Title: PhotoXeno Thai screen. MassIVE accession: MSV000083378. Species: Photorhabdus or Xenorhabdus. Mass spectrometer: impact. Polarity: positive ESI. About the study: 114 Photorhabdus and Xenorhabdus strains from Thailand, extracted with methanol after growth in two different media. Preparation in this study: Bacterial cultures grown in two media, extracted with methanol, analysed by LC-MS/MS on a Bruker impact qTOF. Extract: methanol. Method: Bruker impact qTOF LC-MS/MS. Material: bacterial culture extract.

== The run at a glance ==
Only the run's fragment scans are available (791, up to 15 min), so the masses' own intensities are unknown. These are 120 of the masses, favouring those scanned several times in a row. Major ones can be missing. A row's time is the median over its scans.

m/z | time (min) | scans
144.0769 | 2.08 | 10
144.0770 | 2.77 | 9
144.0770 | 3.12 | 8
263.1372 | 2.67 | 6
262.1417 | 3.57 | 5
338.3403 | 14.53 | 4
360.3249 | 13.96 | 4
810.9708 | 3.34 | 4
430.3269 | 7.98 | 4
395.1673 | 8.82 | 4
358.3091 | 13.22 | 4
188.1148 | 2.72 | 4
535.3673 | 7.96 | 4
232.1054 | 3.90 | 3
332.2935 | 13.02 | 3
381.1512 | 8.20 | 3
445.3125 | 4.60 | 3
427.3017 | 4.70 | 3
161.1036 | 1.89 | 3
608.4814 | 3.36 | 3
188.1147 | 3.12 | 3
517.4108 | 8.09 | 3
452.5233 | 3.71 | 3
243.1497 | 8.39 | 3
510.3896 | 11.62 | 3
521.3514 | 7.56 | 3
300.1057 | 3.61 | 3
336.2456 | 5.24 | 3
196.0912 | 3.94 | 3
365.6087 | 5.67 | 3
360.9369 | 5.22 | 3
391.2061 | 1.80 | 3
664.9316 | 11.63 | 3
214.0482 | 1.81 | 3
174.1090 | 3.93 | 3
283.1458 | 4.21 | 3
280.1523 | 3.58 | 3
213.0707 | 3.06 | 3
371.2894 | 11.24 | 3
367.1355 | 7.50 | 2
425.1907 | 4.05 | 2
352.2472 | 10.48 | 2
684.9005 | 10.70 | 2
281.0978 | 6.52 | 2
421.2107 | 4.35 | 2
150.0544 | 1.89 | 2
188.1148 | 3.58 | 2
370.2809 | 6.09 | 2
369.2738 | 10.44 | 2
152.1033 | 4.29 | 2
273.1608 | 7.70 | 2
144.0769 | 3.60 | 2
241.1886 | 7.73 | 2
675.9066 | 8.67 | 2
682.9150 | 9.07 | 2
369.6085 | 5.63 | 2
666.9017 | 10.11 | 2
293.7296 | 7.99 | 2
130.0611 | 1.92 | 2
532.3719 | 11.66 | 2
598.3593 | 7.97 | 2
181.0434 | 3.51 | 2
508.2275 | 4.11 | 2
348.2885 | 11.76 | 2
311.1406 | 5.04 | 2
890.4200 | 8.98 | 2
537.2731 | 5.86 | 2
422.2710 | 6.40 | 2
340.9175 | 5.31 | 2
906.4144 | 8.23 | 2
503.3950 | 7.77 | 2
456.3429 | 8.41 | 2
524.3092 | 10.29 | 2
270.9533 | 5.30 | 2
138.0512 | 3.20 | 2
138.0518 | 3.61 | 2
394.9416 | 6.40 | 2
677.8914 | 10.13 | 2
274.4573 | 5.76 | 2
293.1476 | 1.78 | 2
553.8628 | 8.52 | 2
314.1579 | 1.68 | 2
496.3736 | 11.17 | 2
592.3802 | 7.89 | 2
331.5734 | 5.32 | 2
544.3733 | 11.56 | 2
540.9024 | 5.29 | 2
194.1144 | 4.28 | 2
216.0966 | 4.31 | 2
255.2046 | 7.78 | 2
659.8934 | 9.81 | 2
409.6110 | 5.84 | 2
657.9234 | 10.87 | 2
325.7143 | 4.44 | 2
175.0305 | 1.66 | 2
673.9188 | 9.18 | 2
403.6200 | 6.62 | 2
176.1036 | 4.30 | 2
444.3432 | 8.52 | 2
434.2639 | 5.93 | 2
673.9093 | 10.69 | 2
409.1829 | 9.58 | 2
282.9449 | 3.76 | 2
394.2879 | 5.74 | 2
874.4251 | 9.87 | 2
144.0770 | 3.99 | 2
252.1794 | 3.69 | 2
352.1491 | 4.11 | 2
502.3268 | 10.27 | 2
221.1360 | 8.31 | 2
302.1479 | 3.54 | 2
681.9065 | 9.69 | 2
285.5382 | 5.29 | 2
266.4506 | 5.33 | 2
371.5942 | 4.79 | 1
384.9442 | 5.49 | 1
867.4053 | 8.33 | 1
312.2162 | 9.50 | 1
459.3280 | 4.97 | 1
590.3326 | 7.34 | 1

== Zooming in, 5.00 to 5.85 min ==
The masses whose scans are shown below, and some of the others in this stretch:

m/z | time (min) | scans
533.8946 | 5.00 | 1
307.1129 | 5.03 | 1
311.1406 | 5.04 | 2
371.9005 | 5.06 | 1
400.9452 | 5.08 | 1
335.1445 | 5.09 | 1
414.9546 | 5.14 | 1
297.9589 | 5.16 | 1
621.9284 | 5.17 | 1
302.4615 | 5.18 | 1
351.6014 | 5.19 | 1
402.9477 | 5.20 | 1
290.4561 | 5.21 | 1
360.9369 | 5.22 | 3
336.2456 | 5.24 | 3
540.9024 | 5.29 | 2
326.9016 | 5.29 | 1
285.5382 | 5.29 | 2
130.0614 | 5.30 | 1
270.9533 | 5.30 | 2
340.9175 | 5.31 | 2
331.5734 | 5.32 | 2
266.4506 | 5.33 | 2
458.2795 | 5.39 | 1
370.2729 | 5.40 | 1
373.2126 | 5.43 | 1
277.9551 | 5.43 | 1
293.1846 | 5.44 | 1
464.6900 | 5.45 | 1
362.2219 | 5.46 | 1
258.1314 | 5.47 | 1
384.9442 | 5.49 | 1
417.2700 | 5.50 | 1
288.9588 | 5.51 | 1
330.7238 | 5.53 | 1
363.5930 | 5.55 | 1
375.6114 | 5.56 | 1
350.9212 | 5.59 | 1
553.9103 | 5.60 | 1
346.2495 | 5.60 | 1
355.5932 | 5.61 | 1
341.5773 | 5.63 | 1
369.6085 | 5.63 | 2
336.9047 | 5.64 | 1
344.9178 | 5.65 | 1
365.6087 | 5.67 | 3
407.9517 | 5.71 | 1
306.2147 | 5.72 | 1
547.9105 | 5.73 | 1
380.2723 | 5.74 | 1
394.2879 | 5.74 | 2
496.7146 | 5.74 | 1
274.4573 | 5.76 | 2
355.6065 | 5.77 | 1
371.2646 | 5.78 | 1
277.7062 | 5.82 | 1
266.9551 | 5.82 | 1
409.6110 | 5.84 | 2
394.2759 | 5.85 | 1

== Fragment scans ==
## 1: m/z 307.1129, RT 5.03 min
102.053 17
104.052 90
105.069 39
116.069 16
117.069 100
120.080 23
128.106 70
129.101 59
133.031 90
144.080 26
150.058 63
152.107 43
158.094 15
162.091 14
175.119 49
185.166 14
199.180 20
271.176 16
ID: By mass alone: 116.069 C5H10NO2+, 102.053 C4H8NO2+. Ranked ion formulas (unconfirmed): C12H23N2O3S2+ 0.14.

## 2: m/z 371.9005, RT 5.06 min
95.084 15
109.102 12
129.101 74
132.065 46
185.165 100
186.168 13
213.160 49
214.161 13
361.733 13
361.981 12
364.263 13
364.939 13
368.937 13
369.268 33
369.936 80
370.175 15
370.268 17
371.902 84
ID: By mass alone: 109.102 C8H13+.

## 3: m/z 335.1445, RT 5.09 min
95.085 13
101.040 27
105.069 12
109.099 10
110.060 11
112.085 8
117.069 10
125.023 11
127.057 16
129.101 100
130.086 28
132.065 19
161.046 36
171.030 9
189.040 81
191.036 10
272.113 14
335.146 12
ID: [M+H]+ of C14H26N2O3S2, probably Lipoyllysine, NC(CCCCNC(=O)CCCCC1CCSS1)C(=O)O.
Peaks: 335.146 C14H27N2O3S2+ (precursor) | 272.113 C13H22NOS2+ loss of CH5NO2 | 189.040 C8H13OS2+ (*C(=O)CCCCC1CCSS1) | 171.030 C8H11S2+ | 132.065 C5H10NO3+ | 130.086 C6H12NO2+ (*CCCCC(N)C(=O)O) | 127.057 C7H11S+ | 125.023 C6H5O3+ | 117.069 C9H9+ | 110.060 C6H8NO+ | 109.099 C8H13+ | 105.069 C8H9+ | 101.040 C5H9S+ | 95.085 C7H11+
Possible structures for C14H26N2O3S2 [M+H]+ (probability): Lipoyllysine, NC(CCCCNC(=O)CCCCC1CCSS1)C(=O)O: 0.70 | not listed: 0.30

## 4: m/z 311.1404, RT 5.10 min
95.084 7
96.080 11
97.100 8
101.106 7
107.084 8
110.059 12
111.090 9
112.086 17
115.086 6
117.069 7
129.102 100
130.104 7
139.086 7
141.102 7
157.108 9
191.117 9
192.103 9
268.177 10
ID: Ion C15H23N2O3S+, likely [M+H]+ of C15H22N2O3S; structure open. A better scan would help confirm this.
Peaks: 141.102 C7H13N2O+ | 139.086 C7H11N2O+ | 117.069 C9H9+ | 115.086 C5H11N2O+ | 111.090 C6H11N2+ | 110.059 C6H8NO+ | 107.084 C8H11+ | 101.106 C5H13N2+ | 97.100 C7H13+ | 96.080 C6H10N+ | 95.084 C7H11+

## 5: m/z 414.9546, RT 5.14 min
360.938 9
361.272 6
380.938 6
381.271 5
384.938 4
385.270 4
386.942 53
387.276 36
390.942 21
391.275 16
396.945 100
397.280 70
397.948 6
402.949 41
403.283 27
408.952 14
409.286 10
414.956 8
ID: Ion formula probably C17H11Cl4N2O2+. Much of the strong signal is not assigned to this ion.

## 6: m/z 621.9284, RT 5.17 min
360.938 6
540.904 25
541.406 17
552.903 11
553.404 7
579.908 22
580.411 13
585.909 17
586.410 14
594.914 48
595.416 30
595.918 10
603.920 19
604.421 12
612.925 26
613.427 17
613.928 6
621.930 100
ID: Precursor loses H2O to 603.920, HCN to 594.914, 2 H2O to 585.909.

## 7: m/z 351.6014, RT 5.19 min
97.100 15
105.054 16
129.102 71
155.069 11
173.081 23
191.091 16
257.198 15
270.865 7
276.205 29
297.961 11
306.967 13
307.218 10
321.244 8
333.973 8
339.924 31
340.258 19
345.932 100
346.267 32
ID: By mass alone: 105.054 C4H9O3+, 97.100 C7H13+.

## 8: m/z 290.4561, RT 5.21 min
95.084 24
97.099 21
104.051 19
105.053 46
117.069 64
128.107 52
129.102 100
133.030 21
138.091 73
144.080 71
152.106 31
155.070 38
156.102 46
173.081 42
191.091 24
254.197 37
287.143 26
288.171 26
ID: Unknown.

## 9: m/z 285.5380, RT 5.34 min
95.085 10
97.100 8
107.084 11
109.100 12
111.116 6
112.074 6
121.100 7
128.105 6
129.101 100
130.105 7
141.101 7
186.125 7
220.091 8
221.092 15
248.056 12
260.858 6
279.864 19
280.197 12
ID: No annotation.

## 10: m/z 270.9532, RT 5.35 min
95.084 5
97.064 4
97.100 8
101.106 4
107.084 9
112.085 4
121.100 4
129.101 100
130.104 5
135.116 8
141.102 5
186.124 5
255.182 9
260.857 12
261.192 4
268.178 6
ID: Unassigned.

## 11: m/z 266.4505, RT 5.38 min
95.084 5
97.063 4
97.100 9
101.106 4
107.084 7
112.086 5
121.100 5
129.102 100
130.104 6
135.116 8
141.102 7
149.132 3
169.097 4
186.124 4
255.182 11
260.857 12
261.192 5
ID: Unassigned.

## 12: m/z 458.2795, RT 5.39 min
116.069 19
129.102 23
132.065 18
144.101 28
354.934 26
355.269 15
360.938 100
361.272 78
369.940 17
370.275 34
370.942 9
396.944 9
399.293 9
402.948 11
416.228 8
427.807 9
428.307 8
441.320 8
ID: By mass alone: 116.069 C5H10NO2+.

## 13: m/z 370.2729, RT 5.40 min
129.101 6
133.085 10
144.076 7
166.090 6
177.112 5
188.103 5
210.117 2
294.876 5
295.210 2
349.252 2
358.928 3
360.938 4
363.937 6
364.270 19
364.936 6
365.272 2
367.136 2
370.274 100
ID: No annotation.

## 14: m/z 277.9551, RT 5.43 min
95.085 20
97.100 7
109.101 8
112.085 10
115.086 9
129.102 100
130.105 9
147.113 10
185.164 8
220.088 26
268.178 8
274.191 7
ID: No confident match or formula.

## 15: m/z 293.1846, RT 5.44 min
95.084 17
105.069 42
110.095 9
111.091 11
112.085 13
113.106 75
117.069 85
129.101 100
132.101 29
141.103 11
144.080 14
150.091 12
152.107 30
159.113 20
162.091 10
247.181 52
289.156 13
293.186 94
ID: Ion formula probably C16H25N2O3+.
Peaks: 293.186 C16H25N2O3+ (precursor) | 247.181 C15H23N2O+ loss of CH2O2 | 162.091 C10H12NO+ | 159.113 C7H15N2O2+ | 152.107 C9H14NO+ | 150.091 C9H12NO+ | 141.103 C7H13N2O+ | 132.101 C6H14NO2+ | 117.069 C9H9+ | 113.106 C6H13N2+ | 111.091 C6H11N2+ | 110.095 C7H12N+ | 105.069 C8H9+ | 95.084 C7H11+

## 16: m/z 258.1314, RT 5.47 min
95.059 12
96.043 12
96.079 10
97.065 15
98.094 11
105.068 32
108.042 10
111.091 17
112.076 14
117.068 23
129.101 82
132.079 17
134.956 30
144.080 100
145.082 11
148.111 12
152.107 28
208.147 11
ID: Ion formula C12H20NO5+; adduct and structure open. A better scan would help confirm this.
Peaks: 152.107 C9H14NO+ | 148.111 C10H14N+ | 132.079 C9H10N+ | 117.068 C9H9+ | 112.076 C6H10NO+ | 108.042 C6H6NO+ | 105.068 C8H9+ | 97.065 C6H9O+ | 96.079 C6H10N+ | 96.043 C5H6NO+

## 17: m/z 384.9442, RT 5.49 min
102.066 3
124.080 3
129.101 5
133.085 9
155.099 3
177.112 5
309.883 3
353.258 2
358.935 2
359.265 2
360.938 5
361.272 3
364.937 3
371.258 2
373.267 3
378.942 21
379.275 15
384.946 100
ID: Precursor loses HF to 364.937.

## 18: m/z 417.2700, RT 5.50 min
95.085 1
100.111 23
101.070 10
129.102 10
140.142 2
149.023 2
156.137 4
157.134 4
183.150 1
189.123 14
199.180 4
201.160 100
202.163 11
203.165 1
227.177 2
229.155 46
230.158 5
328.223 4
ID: Ion C19H37N4O6+, likely [M+H]+ of C19H36N4O6; structure open.
Peaks: 199.180 C11H23N2O+ | 189.123 C8H17N2O3+ | 101.070 C4H9N2O+ | 100.111 C6H14N+

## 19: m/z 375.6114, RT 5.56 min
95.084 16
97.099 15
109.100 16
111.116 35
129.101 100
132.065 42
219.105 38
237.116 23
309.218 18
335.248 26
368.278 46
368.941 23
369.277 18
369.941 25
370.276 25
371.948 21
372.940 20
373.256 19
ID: By mass alone: 111.116 C8H15+, 97.099 C7H13+.

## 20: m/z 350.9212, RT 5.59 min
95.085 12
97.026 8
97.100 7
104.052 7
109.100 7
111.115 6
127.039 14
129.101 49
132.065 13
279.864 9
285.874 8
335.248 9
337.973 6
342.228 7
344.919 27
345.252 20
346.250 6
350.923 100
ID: By mass alone: 111.115 C8H15+, 97.100 C7H13+.

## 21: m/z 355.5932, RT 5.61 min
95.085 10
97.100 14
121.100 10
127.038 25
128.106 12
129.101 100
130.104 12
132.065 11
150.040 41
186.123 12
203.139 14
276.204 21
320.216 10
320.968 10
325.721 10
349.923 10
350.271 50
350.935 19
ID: By mass alone: 97.100 C7H13+, 95.085 C7H11+.

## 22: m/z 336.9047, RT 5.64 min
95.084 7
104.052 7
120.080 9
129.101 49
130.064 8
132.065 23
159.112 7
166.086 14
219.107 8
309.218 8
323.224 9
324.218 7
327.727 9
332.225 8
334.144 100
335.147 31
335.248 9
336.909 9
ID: Unknown.

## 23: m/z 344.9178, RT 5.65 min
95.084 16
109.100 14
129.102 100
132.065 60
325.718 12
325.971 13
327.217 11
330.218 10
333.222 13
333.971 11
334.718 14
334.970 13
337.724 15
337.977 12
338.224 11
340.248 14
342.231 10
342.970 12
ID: Unknown.

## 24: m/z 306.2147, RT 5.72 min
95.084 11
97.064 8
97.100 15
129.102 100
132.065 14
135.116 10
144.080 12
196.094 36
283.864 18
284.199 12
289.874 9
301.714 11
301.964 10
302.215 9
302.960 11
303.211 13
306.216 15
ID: By mass alone: 135.116 C10H15+, 97.100 C7H13+.

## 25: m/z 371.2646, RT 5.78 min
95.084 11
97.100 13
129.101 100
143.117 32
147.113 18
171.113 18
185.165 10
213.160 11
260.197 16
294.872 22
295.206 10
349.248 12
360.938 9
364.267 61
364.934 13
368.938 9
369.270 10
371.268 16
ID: Ion formula probably C23H35N2O2+. A better scan would help confirm this.
Peaks: 371.268 C23H35N2O2+ (precursor) | 295.206 C21H27O+ loss of C2H8N2O | 260.197 C17H26NO+ | 185.165 C10H21N2O+ | 171.113 C8H15N2O2+ | 147.113 C6H15N2O2+ | 143.117 C7H15N2O+ | 97.100 C7H13+ | 95.084 C7H11+

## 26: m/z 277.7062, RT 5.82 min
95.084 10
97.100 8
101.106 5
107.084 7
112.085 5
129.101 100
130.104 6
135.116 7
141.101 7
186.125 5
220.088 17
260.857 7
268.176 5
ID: No confident match or formula.

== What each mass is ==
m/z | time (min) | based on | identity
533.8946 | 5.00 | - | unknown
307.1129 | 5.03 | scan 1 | unknown
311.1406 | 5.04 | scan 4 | probably C15H22N2O3S [M+H]+
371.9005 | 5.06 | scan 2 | unknown
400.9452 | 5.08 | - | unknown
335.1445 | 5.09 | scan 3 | likely Lipoyllysine, C14H26N2O3S2 [M+H]+
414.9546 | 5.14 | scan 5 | tentatively C17H11Cl4N2O2+ (the spectrum may be mixed)
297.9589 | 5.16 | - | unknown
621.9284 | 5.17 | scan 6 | unknown
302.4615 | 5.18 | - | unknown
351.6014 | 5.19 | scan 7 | unknown
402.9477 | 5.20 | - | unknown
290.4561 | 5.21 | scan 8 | unknown
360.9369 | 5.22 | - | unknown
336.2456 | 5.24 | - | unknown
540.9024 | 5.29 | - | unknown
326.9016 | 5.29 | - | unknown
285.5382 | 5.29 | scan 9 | unknown
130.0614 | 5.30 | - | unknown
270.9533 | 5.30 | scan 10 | unknown
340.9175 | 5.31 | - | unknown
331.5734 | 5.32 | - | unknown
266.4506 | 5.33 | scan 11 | unknown
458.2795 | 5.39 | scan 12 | unknown
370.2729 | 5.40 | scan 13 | unknown
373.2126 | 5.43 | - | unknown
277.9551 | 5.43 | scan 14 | unknown
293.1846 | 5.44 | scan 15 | tentatively C16H25N2O3+
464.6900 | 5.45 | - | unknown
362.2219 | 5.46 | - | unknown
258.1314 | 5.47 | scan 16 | probably C12H20NO5+
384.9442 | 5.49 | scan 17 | unknown
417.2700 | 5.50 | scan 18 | probably C19H36N4O6 [M+H]+
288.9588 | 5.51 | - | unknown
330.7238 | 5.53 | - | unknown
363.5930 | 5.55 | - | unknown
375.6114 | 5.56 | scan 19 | unknown
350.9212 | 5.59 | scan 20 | unknown
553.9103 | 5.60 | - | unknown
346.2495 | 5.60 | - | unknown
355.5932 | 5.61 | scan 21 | unknown
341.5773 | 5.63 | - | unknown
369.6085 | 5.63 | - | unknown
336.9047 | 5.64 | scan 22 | unknown
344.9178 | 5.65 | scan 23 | unknown
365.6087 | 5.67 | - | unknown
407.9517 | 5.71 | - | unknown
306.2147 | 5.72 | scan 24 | unknown
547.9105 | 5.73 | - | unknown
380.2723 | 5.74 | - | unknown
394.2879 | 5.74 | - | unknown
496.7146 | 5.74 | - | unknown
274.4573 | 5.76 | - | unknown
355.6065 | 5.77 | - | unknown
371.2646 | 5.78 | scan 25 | tentatively C23H35N2O2+
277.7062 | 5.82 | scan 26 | unknown
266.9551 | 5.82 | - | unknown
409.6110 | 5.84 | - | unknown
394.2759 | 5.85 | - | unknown